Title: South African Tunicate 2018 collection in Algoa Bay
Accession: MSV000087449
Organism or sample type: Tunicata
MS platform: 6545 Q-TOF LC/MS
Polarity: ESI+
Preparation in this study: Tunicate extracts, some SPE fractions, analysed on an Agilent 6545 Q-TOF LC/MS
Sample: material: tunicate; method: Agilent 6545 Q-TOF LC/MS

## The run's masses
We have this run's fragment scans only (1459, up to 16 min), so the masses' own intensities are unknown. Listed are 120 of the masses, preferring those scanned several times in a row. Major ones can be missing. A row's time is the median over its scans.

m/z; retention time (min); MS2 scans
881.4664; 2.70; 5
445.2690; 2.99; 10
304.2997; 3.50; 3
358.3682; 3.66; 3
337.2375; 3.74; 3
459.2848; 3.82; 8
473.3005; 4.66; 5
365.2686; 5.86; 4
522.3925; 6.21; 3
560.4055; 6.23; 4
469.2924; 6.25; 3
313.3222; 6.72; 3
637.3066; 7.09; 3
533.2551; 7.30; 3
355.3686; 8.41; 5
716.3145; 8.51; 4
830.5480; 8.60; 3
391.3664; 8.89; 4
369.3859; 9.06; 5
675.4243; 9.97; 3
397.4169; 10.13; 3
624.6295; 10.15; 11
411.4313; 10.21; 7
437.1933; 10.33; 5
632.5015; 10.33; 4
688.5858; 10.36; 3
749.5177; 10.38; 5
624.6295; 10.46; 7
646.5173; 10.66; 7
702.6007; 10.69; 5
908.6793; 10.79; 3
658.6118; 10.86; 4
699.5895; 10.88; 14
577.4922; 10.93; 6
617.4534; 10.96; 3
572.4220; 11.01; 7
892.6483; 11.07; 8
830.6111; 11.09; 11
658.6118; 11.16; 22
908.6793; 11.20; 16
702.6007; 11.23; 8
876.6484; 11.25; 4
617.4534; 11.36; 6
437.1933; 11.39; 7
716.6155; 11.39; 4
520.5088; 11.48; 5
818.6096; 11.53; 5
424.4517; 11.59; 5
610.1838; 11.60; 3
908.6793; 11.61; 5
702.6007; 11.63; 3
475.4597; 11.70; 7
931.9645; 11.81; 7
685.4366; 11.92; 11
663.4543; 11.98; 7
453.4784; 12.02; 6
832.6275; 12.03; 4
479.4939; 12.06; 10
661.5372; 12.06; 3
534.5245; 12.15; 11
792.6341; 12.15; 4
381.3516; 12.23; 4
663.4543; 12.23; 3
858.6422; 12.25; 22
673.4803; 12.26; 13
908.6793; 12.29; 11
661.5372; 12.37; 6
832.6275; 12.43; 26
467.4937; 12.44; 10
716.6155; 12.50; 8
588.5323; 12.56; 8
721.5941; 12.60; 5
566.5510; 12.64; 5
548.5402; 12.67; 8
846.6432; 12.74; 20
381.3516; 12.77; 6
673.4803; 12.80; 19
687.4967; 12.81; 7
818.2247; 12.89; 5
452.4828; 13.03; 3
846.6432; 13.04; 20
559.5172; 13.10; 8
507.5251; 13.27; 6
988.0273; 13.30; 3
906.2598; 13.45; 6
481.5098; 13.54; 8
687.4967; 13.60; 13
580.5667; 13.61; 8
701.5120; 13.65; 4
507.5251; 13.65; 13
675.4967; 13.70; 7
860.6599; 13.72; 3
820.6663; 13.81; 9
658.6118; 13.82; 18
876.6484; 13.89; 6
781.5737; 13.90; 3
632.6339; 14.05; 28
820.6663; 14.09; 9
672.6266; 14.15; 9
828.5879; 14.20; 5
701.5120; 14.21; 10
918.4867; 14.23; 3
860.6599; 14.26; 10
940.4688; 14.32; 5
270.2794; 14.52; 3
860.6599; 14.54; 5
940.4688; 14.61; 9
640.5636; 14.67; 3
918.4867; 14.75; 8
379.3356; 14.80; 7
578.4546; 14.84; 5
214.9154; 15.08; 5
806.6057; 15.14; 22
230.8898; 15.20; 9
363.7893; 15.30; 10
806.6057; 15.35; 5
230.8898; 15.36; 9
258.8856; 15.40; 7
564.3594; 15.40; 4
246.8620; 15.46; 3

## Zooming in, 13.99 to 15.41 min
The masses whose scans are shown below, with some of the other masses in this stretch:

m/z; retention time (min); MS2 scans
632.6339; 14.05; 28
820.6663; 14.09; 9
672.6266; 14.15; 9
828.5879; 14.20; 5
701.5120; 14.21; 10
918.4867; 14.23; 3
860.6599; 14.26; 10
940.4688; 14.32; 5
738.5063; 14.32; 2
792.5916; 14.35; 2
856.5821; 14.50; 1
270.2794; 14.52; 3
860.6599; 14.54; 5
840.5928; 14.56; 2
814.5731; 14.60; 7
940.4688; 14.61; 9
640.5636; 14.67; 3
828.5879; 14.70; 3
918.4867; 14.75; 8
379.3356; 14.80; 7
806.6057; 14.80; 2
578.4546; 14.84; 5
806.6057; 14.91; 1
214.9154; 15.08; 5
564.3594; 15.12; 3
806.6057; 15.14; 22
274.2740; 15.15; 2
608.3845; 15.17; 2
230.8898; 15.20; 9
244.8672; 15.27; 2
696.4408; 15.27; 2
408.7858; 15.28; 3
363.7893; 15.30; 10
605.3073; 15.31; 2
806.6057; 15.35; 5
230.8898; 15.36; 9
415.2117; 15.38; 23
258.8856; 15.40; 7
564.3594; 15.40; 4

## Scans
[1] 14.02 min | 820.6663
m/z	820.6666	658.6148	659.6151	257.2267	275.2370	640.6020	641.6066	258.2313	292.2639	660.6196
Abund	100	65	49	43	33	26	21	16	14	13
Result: Probably HexCer 43:3;O3, C49H91NO9, as [M+H-H2O]+. Confidence 0.82.
Assigned peaks:
  257.2267 = C19H29+
  275.2370 = C19H31O+
  292.2639 = C19H34NO+
  640.6020 = C43H78NO2+
  641.6066 = C40H81O5+
  658.6148 = C43H80NO3+
  820.6666 = C49H90NO8+ (precursor)

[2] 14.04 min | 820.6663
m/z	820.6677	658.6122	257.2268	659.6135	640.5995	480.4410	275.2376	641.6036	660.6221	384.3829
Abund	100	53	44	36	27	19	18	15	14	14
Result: Probably HexCer 43:3;O3, C49H91NO9, as [M+H-H2O]+. Confidence 0.83.
Assigned peaks:
  257.2268 = C19H29+
  275.2376 = C19H31O+
  384.3829 = C24H50NO2+
  480.4410 = C30H58NO3+
  640.5995 = C43H78NO2+
  658.6122 = C43H80NO3+
  660.6221 = C47H80O+•
  820.6677 = C49H90NO8+ (precursor)

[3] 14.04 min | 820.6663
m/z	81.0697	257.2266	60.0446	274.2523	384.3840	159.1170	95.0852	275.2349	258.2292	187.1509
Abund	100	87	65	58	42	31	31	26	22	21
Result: Probably HexCer 43:3;O3, C49H91NO9, as [M+H-H2O]+. This scan alone may not settle the call. Confidence 0.80.
Assigned peaks:
  60.0446 = C2H6NO+
  81.0697 = C6H9+
  95.0852 = C7H11+
  159.1170 = C12H15+
  257.2266 = C19H29+
  274.2523 = C19H32N+
  275.2349 = C19H31O+
  384.3840 = C24H50NO2+

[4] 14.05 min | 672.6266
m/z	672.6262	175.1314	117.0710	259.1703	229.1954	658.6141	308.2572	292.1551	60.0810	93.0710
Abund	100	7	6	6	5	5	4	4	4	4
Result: The ion is C42H83NNaO3+. This ion alone may not settle the call.

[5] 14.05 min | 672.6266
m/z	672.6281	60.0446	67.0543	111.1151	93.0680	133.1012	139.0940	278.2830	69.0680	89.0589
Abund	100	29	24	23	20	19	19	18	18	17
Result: Probably Cer 42:1;O2, C42H83NO3, as [M+Na]+. This ion alone may not settle the call. Confidence 0.87.
Assigned peaks:
  60.0446 = C2H6NO+
  67.0543 = C5H7+
  133.1012 = C10H13+
  278.2830 = C19H36N+
  672.6281 = C42H83NNaO3+ (precursor)

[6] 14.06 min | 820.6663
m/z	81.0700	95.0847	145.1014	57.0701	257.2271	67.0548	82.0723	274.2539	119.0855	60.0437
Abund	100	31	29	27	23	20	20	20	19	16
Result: Probably HexCer 43:3;O3, C49H91NO9, as [M+H-H2O]+. This scan alone may not settle the call. Confidence 0.79.
Assigned peaks:
  57.0701 = C4H9+
  60.0437 = C2H6NO+
  67.0548 = C5H7+
  81.0700 = C6H9+
  95.0847 = C7H11+
  119.0855 = C9H11+
  145.1014 = C11H13+
  257.2271 = C19H29+
  274.2539 = C19H32N+

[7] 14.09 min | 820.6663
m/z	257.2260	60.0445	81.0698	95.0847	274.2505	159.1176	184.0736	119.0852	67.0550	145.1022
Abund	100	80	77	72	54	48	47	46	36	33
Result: By mass alone: 119.0852 C9H11+, 95.0847 C7H11+, 81.0698 C6H9+, 67.0550 C5H7+, 60.0445 C2H6NO+.

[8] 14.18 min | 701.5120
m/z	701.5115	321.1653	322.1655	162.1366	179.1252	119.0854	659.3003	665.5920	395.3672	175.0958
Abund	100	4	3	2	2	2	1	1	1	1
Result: By mass alone: 119.0854 C9H11+.

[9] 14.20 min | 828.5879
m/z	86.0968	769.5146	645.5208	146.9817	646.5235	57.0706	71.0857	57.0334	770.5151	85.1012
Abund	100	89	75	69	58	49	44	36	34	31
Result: Ion formula probably C47H84NNaO7P+.
Assigned peaks:
  57.0334 = C3H5O+
  57.0706 = C4H9+
  71.0857 = C5H11+
  85.1012 = C6H13+
  86.0968 = C5H12N+
  146.9817 = C2H5NaO4P+
  769.5146 = C44H75NaO7P+ (loss of C3H9N)

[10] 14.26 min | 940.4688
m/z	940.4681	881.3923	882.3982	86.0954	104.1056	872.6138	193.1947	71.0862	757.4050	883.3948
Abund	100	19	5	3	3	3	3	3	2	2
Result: Neutral losses: C3H9N to 881.3923. By mass alone: 86.0954 C5H12N+, 71.0862 C5H11+.

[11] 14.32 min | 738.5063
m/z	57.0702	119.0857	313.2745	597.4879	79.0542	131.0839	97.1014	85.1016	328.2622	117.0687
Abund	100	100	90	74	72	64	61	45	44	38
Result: Likely formula C41H72NO8P ([M+H]+, ion C41H73NO8P+). Confidence 0.84. Class: Glycerophospholipids.
Assigned peaks:
  57.0702 = C4H9+
  79.0542 = C6H7+
  85.1016 = C6H13+
  97.1014 = C7H13+
  117.0687 = C9H9+
  119.0857 = C9H11+
  313.2745 = C19H37O3+
  328.2622 = C22H34NO+
  597.4879 = C39H65O4+

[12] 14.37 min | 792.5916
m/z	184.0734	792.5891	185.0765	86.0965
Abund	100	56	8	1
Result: Probably PC O-38:6, C46H82NO7P, as [M+H]+. Confidence 0.85.
Assigned peaks:
  184.0734 = C5H15NO4P+
  792.5891 = C46H83NO7P+ (precursor)

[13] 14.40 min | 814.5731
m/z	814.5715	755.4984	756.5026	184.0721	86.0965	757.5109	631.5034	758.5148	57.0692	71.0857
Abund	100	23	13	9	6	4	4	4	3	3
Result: Probably PC O-38:6, C46H82NO7P, as [M+Na]+. Confidence 0.75.
Assigned peaks:
  57.0692 = C4H9+
  71.0857 = C5H11+
  86.0965 = C5H12N+
  755.4984 = C43H73NaO7P+ (loss of C3H9N)
  756.5026 = C43H74NaO7P+•
  757.5109 = C43H75NaO7P+ (loss of C3H7N)
  814.5715 = C46H82NNaO7P+ (precursor)

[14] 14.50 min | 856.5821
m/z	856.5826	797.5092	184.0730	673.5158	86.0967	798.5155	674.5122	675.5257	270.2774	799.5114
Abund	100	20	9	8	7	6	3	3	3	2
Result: Likely formula C48H84NO8P ([M+Na]+, ion C48H84NNaO8P+). Confidence 0.75. Class: Glycerophospholipids.
Assigned peaks:
  86.0967 = C5H12N+
  270.2774 = C17H36NO+
  797.5092 = C45H75NaO8P+ (loss of C3H9N)
  856.5826 = C48H84NNaO8P+ (precursor)

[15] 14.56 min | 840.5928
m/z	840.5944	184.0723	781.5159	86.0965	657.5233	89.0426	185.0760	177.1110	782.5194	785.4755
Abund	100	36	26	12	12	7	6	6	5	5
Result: Neutral losses: C3H9N to 781.5159. By mass alone: 86.0965 C5H12N+.

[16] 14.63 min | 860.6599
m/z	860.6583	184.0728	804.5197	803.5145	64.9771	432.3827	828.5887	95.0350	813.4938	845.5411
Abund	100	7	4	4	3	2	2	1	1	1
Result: By mass alone: 95.0350 C3H3N4+.

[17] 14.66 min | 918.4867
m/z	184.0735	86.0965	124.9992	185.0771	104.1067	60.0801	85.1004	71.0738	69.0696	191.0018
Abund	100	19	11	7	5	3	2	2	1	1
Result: By mass alone: 104.1067 C5H14NO+, 86.0965 C5H12N+.

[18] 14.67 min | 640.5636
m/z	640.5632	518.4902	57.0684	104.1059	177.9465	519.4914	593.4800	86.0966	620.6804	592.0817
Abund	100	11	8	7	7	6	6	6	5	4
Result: The ion is C40H75NNaO3+. This ion alone may not settle the call.

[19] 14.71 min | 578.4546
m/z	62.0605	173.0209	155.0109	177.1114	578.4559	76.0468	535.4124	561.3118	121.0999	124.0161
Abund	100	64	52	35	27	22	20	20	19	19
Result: Ion formula probably C31H65NO6P+. Confidence 0.83.
Assigned peaks:
  62.0605 = C2H8NO+
  124.0161 = C2H7NO3P+
  155.0109 = C3H8O5P+
  173.0209 = C3H10O6P+
  535.4124 = C29H60O6P+ (loss of C2H5N)
  578.4559 = C31H65NO6P+ (precursor)

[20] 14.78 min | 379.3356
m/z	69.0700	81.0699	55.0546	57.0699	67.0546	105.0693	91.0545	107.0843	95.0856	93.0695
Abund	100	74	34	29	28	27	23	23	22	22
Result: The ion is C28H43+. This scan alone may not settle the call. Confidence 0.91.
Ranked candidates:
  Ergosterol, CC(C)C(C)C=CC(C)C1CCC2C3=CC=C4CC(O)CCC4(C)C3CCC21C as [M+H-H2O]+: 15%
  CC(C)C(C)C=CC(C)C1CCC2C3C=CC4=CC=CCC4(C)C3CCC12C as [M+H]+: 11%
  ergosta-7,22-diene-3beta,6beta-diol, CC(C)C(C)C=CC(C)C1CCC2C3=CC(O)C4CC(O)CCC4(C)C3CCC21C as [M+H-2H2O]+: 9%
  Vitamin D2, C=C1CCC(O)CC1=CC=C1CCCC2(C)C1CCC2C(C)C=CC(C)C(C)C as [M+H-H2O]+: 4%
  something else: 61%
Assigned peaks:
  55.0546 = C4H7+
  57.0699 = C4H9+
  67.0546 = C5H7+
  69.0700 = C5H9+
  81.0699 = C6H9+
  91.0545 = C7H7+
  93.0695 = C7H9+
  95.0856 = C7H11+
  105.0693 = C8H9+

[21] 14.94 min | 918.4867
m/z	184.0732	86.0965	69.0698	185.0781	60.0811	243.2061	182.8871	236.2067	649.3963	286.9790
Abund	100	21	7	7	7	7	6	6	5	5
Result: By mass alone: 86.0965 C5H12N+, 69.0698 C5H9+, 60.0811 C3H10N+.

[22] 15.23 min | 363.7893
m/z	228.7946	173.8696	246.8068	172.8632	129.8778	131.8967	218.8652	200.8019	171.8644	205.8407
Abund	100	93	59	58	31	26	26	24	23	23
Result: Reads as inorganic or metal-containing ion. Confidence 0.65.

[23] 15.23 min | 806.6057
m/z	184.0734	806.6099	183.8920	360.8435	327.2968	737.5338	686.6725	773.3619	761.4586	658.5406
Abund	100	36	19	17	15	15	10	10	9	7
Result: Ion formula probably C47H85NO7P+. Confidence 0.79.
Assigned peaks:
  184.0734 = C5H15NO4P+
  737.5338 = C42H76NO7P+•
  806.6099 = C47H85NO7P+ (precursor)

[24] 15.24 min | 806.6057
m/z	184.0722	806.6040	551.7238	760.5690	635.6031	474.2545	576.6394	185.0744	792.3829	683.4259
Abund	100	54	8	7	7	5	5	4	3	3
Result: Ion formula probably C47H85NO7P+. Confidence 0.82.
Assigned peaks:
  184.0722 = C5H15NO4P+
  806.6040 = C47H85NO7P+ (precursor)

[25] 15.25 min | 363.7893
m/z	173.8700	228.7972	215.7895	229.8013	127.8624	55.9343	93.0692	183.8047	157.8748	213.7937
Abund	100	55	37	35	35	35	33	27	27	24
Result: Reads as inorganic or metal-containing ion. Confidence 0.65.

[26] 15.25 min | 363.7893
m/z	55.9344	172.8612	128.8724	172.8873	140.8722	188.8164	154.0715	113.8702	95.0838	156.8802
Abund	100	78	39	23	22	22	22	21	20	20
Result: Reads as inorganic or metal-containing ion. Confidence 0.65.

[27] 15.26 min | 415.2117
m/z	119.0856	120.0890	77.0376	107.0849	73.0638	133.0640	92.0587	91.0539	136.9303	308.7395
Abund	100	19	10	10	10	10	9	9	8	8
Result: Likely formula C24H30O6 ([M+H]+, ion C24H31O6+). Confidence 0.80.
Assigned peaks:
  73.0638 = C4H9O+
  77.0376 = C6H5+
  91.0539 = C7H7+
  107.0849 = C8H11+
  119.0856 = C9H11+
  133.0640 = C9H9O+

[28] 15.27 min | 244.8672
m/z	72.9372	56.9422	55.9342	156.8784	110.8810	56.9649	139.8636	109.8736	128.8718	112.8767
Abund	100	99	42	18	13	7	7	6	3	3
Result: Reads as inorganic or metal-containing ion. Confidence 0.80.

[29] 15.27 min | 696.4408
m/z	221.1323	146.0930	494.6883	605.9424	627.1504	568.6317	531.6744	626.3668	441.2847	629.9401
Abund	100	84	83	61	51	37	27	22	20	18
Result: Ion formula probably C30H66NO16+. This scan alone may not settle the call. Much of the strong signal is not assigned to this ion.

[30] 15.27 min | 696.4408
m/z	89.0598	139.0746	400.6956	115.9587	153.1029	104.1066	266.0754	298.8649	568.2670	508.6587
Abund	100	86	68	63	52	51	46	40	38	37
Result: Ion formula probably C30H66NO16+. This scan alone may not settle the call. Much of the strong signal is not assigned to this ion.

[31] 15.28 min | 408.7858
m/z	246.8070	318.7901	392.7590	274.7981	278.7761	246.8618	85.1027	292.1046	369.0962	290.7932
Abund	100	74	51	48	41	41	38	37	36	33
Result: Reads as inorganic or metal-containing ion. Confidence 0.65.

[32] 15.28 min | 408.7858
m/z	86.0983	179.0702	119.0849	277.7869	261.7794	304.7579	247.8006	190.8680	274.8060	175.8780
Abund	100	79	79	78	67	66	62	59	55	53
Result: Reads as inorganic or metal-containing ion. Confidence 0.65.

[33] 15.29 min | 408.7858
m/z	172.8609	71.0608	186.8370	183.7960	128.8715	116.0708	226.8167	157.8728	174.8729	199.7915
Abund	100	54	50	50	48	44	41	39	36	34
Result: Reads as inorganic or metal-containing ion. Confidence 0.65.

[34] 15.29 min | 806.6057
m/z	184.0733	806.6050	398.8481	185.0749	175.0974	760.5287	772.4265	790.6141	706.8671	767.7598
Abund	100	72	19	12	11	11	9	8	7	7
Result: Ion formula probably C47H85NO7P+. Confidence 0.79. Class: Glycerophospholipids.
Assigned peaks:
  184.0733 = C5H15NO4P+
  806.6050 = C47H85NO7P+ (precursor)

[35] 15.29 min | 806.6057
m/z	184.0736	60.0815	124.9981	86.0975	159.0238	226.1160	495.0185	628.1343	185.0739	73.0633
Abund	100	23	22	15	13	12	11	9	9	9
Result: Ion formula probably C47H85NO7P+. Confidence 0.77. Class: Glycerophospholipids. This scan alone may not settle the call.
Assigned peaks:
  60.0815 = C3H10N+
  184.0736 = C5H15NO4P+

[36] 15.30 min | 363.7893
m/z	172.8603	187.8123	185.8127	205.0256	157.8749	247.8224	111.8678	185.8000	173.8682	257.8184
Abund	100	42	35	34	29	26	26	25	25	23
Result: Reads as inorganic or metal-containing ion. Confidence 0.65.

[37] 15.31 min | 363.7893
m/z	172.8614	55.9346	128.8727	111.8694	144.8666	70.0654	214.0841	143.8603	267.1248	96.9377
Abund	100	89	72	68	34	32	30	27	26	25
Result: Reads as inorganic or metal-containing ion. Confidence 0.65.

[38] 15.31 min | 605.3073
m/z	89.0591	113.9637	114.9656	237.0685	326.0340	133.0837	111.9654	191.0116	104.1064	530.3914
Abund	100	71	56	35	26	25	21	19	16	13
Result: By mass alone: 104.1064 C5H14NO+, 89.0591 C4H9O2+.

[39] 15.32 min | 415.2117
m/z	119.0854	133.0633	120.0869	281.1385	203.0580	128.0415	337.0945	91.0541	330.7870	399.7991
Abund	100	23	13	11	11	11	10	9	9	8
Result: Likely formula C24H30O6 ([M+H]+, ion C24H31O6+). Confidence 0.82.
Assigned peaks:
  91.0541 = C7H7+
  119.0854 = C9H11+
  281.1385 = C15H21O5+

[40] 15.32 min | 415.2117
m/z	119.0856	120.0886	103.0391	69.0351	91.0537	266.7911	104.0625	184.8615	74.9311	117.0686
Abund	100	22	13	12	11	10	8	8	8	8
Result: Likely formula C24H30O6 ([M+H]+, ion C24H31O6+). Confidence 0.83.
Ranked candidates for C24H30O6 [M+H]+:
  Austinoneol, C=C1C2(C)CC3=C(C)C4(C=CC(=O)OC4(C)C)CCC3(C)C1(C(=O)OC)C(=O)C2O: 14%
  something else: 86%
Assigned peaks:
  91.0537 = C7H7+
  103.0391 = C4H7O3+
  119.0856 = C9H11+

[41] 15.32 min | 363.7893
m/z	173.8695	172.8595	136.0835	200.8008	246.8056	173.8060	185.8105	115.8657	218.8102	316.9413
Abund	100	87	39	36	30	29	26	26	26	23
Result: Reads as inorganic or metal-containing ion. Confidence 0.65.

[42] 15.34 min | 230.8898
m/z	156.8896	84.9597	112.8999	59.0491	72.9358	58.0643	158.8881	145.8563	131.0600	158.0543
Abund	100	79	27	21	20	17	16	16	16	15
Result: Ion formula probably C4HBrNaO5+. This scan alone may not settle the call. Much of the strong signal is not assigned to this ion.

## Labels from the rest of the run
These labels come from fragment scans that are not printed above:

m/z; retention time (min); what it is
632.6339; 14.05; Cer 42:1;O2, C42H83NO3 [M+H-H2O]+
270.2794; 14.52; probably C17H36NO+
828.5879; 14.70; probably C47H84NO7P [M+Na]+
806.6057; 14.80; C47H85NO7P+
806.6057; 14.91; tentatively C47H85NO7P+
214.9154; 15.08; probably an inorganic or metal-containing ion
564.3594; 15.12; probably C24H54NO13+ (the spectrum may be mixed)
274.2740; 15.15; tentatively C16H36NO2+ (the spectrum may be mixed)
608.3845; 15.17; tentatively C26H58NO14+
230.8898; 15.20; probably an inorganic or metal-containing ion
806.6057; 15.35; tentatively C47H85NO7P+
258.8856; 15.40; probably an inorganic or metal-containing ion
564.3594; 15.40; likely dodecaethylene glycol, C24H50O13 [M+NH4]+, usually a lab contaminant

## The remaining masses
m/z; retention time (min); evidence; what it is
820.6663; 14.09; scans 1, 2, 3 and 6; likely HexCer 43:3;O3, C49H91NO9 [M+H-H2O]+
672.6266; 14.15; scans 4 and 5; likely Cer 42:1;O2, C42H83NO3 [M+Na]+
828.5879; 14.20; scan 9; tentatively C47H84NNaO7P+
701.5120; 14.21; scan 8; unknown
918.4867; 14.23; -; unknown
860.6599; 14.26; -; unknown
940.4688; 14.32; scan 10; unknown
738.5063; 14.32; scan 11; probably C41H72NO8P [M+H]+
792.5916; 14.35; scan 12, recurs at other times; likely PC O-38:6, C46H82NO7P [M+H]+ (perhaps background, or a peak's tail)
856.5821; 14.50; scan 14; probably C48H84NO8P [M+Na]+
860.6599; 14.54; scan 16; unknown
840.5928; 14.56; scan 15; unknown
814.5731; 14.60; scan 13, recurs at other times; likely PC O-38:6, C46H82NO7P [M+Na]+ (perhaps background, or a peak's tail)
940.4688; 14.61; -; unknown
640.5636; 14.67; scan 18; probably C40H75NNaO3+
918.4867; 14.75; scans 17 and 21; unknown
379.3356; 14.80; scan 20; probably C28H43+
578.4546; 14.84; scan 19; tentatively C31H65NO6P+
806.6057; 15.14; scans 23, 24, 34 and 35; tentatively C47H85NO7P+
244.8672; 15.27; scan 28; probably an inorganic or metal-containing ion
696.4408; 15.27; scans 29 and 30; tentatively C30H66NO16+ (the spectrum may be mixed)
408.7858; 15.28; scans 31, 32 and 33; probably an inorganic or metal-containing ion
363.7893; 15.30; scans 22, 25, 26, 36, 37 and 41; probably an inorganic or metal-containing ion
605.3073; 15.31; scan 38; unknown
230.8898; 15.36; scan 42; tentatively C4HBrNaO5+ (the spectrum may be mixed)
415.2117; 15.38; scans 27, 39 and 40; probably C24H30O6 [M+H]+